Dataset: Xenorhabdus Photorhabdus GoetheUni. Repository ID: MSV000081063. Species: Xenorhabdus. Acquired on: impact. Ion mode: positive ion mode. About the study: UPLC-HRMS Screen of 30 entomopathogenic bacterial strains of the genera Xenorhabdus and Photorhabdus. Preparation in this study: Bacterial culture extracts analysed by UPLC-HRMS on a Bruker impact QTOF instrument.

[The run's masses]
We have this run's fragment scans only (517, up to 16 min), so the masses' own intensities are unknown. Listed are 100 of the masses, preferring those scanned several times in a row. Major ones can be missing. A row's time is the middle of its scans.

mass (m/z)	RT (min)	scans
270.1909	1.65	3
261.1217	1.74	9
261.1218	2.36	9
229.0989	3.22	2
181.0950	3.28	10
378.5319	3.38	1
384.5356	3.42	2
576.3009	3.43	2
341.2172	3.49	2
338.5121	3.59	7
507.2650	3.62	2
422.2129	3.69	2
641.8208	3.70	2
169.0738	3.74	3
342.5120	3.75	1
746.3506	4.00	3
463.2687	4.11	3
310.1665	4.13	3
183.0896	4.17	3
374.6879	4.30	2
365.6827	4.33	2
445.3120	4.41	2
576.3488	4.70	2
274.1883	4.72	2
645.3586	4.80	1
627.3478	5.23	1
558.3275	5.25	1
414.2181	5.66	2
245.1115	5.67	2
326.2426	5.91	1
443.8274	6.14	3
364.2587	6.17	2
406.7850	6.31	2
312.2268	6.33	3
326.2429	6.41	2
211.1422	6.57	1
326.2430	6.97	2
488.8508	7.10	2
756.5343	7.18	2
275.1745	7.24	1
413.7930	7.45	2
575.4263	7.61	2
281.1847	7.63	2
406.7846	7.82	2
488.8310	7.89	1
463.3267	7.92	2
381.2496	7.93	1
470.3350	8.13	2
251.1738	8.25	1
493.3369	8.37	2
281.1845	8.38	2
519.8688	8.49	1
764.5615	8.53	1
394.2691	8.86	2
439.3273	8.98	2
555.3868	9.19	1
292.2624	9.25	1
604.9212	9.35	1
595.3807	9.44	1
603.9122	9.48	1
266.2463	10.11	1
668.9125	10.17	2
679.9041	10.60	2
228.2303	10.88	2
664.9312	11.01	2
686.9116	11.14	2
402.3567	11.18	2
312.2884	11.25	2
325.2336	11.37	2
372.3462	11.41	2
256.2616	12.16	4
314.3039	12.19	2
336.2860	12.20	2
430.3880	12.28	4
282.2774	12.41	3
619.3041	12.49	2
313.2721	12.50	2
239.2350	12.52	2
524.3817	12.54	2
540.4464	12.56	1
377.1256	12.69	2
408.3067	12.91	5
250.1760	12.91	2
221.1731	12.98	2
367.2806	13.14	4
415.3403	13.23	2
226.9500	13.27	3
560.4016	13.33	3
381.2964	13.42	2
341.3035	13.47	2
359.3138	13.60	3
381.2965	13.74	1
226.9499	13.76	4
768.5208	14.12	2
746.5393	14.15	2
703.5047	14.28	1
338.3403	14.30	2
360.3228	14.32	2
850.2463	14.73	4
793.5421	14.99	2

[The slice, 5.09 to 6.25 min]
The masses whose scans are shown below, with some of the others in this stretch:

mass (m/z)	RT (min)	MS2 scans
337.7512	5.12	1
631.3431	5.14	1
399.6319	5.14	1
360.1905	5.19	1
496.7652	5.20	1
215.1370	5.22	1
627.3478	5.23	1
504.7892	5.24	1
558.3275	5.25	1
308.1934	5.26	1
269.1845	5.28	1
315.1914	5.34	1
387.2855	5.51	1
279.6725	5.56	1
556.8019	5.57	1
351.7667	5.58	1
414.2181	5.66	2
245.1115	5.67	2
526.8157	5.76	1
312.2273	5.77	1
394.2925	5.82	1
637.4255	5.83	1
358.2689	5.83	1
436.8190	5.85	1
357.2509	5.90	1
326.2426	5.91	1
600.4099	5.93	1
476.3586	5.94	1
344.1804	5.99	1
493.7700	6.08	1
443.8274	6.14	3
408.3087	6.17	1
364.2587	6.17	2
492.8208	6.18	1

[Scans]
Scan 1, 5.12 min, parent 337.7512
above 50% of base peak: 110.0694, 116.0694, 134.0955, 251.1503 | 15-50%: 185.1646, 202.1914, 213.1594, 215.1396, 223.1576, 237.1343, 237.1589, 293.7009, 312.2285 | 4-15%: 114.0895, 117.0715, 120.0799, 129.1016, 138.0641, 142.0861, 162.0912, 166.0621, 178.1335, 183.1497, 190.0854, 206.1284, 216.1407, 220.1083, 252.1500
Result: By mass alone: 134.0955 C9H12N+, 116.0694 C5H10NO2+. No formula scored well. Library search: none.

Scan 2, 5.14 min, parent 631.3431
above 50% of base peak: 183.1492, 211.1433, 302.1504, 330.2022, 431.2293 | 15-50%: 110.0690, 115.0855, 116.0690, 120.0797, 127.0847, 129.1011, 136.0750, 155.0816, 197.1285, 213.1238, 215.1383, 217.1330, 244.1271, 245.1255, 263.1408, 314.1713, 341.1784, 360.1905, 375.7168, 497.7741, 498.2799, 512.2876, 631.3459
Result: Ion C31H47N6O8+, likely [M+H]+ of C31H46N6O8; structure open. Confidence 0.83. Class: Polypeptides. This scan alone may not settle the call.
Peaks:
  631.3459 precursor
  431.2293 C22H31N4O5+
  245.1255 C14H17N2O2+
  244.1271 C10H18N3O4+
  217.1330 C13H17N2O+
  215.1383 C10H19N2O3+
  211.1433 C11H19N2O2+
  183.1492 C10H19N2O+
  155.0816 C7H11N2O2+
  136.0750 C8H10NO+
  129.1011 C6H13N2O+
  127.0847 C6H11N2O+
  120.0797 C8H10N+
  116.0690 C5H10NO2+
  115.0855 C5H11N2O+
  110.0690 C5H8N3+

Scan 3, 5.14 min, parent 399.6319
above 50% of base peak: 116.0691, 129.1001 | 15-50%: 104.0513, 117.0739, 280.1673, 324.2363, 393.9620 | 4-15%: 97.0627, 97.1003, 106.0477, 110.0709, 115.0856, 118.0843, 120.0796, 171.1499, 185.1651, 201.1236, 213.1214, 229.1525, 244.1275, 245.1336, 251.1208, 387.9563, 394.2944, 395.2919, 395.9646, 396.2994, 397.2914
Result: By mass alone: 118.0843 C5H12NO2+, 116.0691 C5H10NO2+, 115.0856 C5H11N2O+, 106.0477 C3H8NO3+, 97.1003 C7H13+. No formula scored well. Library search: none.

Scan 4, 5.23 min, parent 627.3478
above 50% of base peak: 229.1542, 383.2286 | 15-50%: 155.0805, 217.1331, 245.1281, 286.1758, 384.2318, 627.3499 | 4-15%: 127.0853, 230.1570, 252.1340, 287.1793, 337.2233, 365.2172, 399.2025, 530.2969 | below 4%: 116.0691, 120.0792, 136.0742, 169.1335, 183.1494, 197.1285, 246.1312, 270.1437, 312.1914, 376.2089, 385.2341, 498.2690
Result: [M+H]+ of C32H46N6O7; probably Isoleucine, L-prolyl-phenylalanyl-prolylglycyl-prolyl-, CCC(C)C(NC(=O)C1CCCN1C(=O)CNC(=O)C1CCCN1C(=O)C(Cc1ccccc1)NC(=O)C1CCCN1)C(=O)O or a near isomer. Confidence 0.71. Class: Polypeptides.
Peaks:
  627.3499 precursor
  530.2969 C27H40N5O6+
  399.2025 C21H27N4O4+
  217.1331 C13H17N2O+
  155.0805 C7H11N2O2+
  127.0853 C6H11N2O+

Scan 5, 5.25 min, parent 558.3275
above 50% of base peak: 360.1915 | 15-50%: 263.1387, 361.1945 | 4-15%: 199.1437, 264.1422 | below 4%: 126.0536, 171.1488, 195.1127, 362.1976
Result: [M+H]+ of C29H43N5O6; probably CC(C)C(N)C(=O)NC(C(=O)N1CCCC1C(=O)N1CCCC1C(=O)NC(Cc1ccccc1)C(=O)O)C(C)C or a near isomer. Confidence 0.79. Class: Polypeptides.
Peaks:
  360.1915 C19H26N3O4+
  199.1437 C10H19N2O2+

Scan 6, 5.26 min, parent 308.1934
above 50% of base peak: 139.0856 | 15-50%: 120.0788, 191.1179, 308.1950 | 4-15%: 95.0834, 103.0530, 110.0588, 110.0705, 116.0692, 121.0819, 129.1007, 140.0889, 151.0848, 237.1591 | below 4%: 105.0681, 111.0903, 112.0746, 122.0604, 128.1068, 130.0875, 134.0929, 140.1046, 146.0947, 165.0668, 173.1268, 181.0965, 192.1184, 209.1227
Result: By mass alone: 116.0692 C5H10NO2+. Ranked ion formulas (unconfirmed): C16H26N3O3+, score 0.10. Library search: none.

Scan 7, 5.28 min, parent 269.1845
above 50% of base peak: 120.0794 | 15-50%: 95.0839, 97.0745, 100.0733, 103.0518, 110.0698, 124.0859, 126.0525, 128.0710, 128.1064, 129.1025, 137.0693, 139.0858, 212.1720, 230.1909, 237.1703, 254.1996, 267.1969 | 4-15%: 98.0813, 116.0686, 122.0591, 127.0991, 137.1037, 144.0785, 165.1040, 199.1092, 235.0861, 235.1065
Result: By mass alone: 129.1025 C6H13N2O+, 128.0710 C6H10NO2+, 116.0686 C5H10NO2+. No formula scored well. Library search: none.

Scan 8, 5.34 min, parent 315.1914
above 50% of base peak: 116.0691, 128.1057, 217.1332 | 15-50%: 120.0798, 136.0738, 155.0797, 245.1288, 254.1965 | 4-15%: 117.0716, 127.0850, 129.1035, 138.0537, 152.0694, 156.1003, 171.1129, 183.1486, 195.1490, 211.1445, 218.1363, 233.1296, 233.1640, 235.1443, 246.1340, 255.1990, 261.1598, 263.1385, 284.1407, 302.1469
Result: By mass alone: 116.0691 C5H10NO2+. Ranked ion formulas (unconfirmed): C15H27N2O5+, score 0.13. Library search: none.

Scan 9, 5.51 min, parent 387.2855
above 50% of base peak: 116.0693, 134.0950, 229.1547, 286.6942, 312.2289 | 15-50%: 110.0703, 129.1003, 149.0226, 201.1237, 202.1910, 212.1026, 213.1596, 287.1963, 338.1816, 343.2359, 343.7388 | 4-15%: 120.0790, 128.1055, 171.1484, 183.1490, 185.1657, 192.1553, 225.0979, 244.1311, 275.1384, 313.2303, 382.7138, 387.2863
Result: By mass alone: 116.0693 C5H10NO2+. No formula scored well. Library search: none.

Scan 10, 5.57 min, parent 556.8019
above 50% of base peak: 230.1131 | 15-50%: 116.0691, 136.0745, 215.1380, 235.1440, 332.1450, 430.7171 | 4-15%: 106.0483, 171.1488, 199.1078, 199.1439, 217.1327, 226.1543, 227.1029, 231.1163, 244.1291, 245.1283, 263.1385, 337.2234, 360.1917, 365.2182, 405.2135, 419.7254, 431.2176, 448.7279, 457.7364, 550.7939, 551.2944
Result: By mass alone: 116.0691 C5H10NO2+, 106.0483 C3H8NO3+. No formula scored well. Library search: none.

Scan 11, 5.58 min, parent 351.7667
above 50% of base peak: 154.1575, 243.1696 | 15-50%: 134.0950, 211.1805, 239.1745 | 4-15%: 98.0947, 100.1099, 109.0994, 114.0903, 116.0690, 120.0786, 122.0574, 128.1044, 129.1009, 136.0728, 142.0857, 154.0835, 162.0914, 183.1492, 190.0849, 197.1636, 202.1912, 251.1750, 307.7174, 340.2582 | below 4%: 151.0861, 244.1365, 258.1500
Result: By mass alone: 116.0690 C5H10NO2+, 100.1099 C6H14N+, 98.0947 C6H12N+. No formula scored well. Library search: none.

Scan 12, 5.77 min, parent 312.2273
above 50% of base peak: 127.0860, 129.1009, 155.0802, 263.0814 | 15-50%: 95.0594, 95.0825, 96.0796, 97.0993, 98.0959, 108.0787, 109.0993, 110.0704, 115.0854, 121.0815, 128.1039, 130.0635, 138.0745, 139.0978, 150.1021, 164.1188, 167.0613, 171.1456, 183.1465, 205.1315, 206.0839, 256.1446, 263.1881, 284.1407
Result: By mass alone: 115.0854 C5H11N2O+, 98.0959 C6H12N+, 97.0993 C7H13+. No formula scored well. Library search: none.

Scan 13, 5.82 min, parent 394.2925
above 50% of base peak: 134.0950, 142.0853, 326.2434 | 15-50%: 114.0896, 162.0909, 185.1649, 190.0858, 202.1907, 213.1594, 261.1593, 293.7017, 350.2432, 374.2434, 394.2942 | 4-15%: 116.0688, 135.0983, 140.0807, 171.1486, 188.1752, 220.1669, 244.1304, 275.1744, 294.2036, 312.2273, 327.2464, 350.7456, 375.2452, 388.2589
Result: Ranked ion formulas (unconfirmed): C23H40NO4+, score 0.67. Assuming C23H40NO4+: fragment formulas: 326.2434 C22H32NO+, 312.2273 C21H30NO+, 294.2036 C17H28NO3+, 220.1669 C14H22NO+, 213.1594 C16H21+, 190.0858 C11H12NO2+, 162.0909 C10H12NO+, 142.0853 C7H12NO2+, 134.0950 C9H12N+, 116.0688 C5H10NO2+, 114.0896 C6H12NO+. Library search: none.

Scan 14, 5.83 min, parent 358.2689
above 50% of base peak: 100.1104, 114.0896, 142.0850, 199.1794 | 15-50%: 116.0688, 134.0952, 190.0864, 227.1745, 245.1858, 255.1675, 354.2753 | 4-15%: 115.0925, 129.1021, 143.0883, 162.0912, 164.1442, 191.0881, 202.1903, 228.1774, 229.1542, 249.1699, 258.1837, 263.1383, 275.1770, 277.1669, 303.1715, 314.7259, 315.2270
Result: By mass alone: 116.0688 C5H10NO2+, 100.1104 C6H14N+. Ranked ion formulas (unconfirmed): C18H36N3O4+, score 0.35. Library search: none.

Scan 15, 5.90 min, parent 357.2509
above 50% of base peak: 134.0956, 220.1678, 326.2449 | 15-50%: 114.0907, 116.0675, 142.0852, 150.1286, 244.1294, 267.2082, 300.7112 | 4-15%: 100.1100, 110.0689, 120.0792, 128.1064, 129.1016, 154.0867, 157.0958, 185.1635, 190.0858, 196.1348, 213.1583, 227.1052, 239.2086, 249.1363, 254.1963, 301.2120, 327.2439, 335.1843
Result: By mass alone: 134.0956 C9H12N+, 100.1100 C6H14N+. Ranked ion formulas (unconfirmed): C22H33N2O2+, score 0.22. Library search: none.

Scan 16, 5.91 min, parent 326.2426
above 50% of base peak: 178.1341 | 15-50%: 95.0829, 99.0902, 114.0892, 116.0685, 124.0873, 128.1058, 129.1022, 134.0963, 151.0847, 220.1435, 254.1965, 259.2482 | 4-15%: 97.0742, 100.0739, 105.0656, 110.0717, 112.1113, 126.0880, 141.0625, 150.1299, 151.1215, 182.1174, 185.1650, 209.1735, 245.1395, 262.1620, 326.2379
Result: By mass alone: 116.0685 C5H10NO2+, 112.1113 C7H14N+, 99.0902 C5H11N2+. Ranked ion formulas (unconfirmed): C17H32N3O3+, score 0.25. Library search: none.

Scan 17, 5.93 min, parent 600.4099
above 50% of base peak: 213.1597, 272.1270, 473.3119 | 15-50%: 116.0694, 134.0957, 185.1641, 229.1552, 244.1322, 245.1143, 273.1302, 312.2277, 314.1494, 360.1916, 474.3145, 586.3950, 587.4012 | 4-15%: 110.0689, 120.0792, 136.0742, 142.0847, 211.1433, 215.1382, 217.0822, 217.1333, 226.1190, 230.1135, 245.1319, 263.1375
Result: By mass alone: 134.0957 C9H12N+, 116.0694 C5H10NO2+. No formula scored well. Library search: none.

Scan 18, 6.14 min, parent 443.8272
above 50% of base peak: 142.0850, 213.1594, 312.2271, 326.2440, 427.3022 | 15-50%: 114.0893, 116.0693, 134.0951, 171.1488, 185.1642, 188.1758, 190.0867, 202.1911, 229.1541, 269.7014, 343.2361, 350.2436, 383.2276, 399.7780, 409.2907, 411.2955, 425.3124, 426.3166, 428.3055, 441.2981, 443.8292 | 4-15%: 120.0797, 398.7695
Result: Precursor loses C2H7N to 398.7695. By mass alone: 116.0693 C5H10NO2+. No formula scored well. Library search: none.

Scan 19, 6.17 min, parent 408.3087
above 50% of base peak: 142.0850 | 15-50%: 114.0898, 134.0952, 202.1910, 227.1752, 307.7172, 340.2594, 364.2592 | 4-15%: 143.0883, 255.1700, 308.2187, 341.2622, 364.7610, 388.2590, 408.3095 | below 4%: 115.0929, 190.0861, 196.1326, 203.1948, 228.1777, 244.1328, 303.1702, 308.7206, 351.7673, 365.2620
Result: Best ion formula, uncertain: C24H42NO4+. Confidence 0.86.
Peaks:
  408.3095 precursor
  340.2594 C23H34NO+
  308.2187 C18H30NO3+
  142.0850 C7H12NO2+
  134.0952 C9H12N+
  114.0898 C6H12NO+

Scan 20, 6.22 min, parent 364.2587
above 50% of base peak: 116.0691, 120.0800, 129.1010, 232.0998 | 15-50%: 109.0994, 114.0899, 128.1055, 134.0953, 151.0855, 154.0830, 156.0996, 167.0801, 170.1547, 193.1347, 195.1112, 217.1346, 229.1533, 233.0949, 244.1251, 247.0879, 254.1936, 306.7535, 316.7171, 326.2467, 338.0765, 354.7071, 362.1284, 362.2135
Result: By mass alone: 120.0800 C8H10N+, 116.0691 C5H10NO2+. Commonly read as 120.0800 (phenylalanine immonium), though other structures fit. Ranked ion formulas (unconfirmed): C20H34N3O3+, score 0.19. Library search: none.

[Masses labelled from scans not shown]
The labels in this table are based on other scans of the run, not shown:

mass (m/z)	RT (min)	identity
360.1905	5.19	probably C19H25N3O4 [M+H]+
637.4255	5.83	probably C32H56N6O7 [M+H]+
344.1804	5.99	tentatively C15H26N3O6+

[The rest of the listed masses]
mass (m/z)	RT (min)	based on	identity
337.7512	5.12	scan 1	unknown
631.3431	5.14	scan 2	probably C31H46N6O8 [M+H]+
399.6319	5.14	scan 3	unknown
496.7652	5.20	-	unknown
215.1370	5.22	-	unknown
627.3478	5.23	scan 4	likely Isoleucine, L-prolyl-phenylalanyl-prolylglycyl-prolyl- or an isomer, C32H46N6O7 [M+H]+
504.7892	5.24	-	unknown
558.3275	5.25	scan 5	likely CC(C)C(N)C(=O)NC(C(=O)N1CCCC1C(=O)N1CCCC1C(=O)NC(Cc1ccccc1)C(=O)O)C(C)C or an isomer, C29H43N5O6 [M+H]+
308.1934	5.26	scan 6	unknown
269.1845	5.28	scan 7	unknown
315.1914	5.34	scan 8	unknown
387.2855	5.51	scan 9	unknown
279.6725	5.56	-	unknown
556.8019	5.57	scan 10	unknown
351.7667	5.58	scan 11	unknown
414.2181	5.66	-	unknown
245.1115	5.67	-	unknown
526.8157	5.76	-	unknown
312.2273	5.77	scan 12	unknown
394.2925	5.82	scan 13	unknown
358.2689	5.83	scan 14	unknown
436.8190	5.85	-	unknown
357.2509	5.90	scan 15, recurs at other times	unknown (perhaps background, or a peak's tail)
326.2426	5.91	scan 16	unknown
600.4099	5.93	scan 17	unknown
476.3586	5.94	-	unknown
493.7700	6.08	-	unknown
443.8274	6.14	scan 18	unknown
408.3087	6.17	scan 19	tentatively C24H42NO4+
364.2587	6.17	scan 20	unknown
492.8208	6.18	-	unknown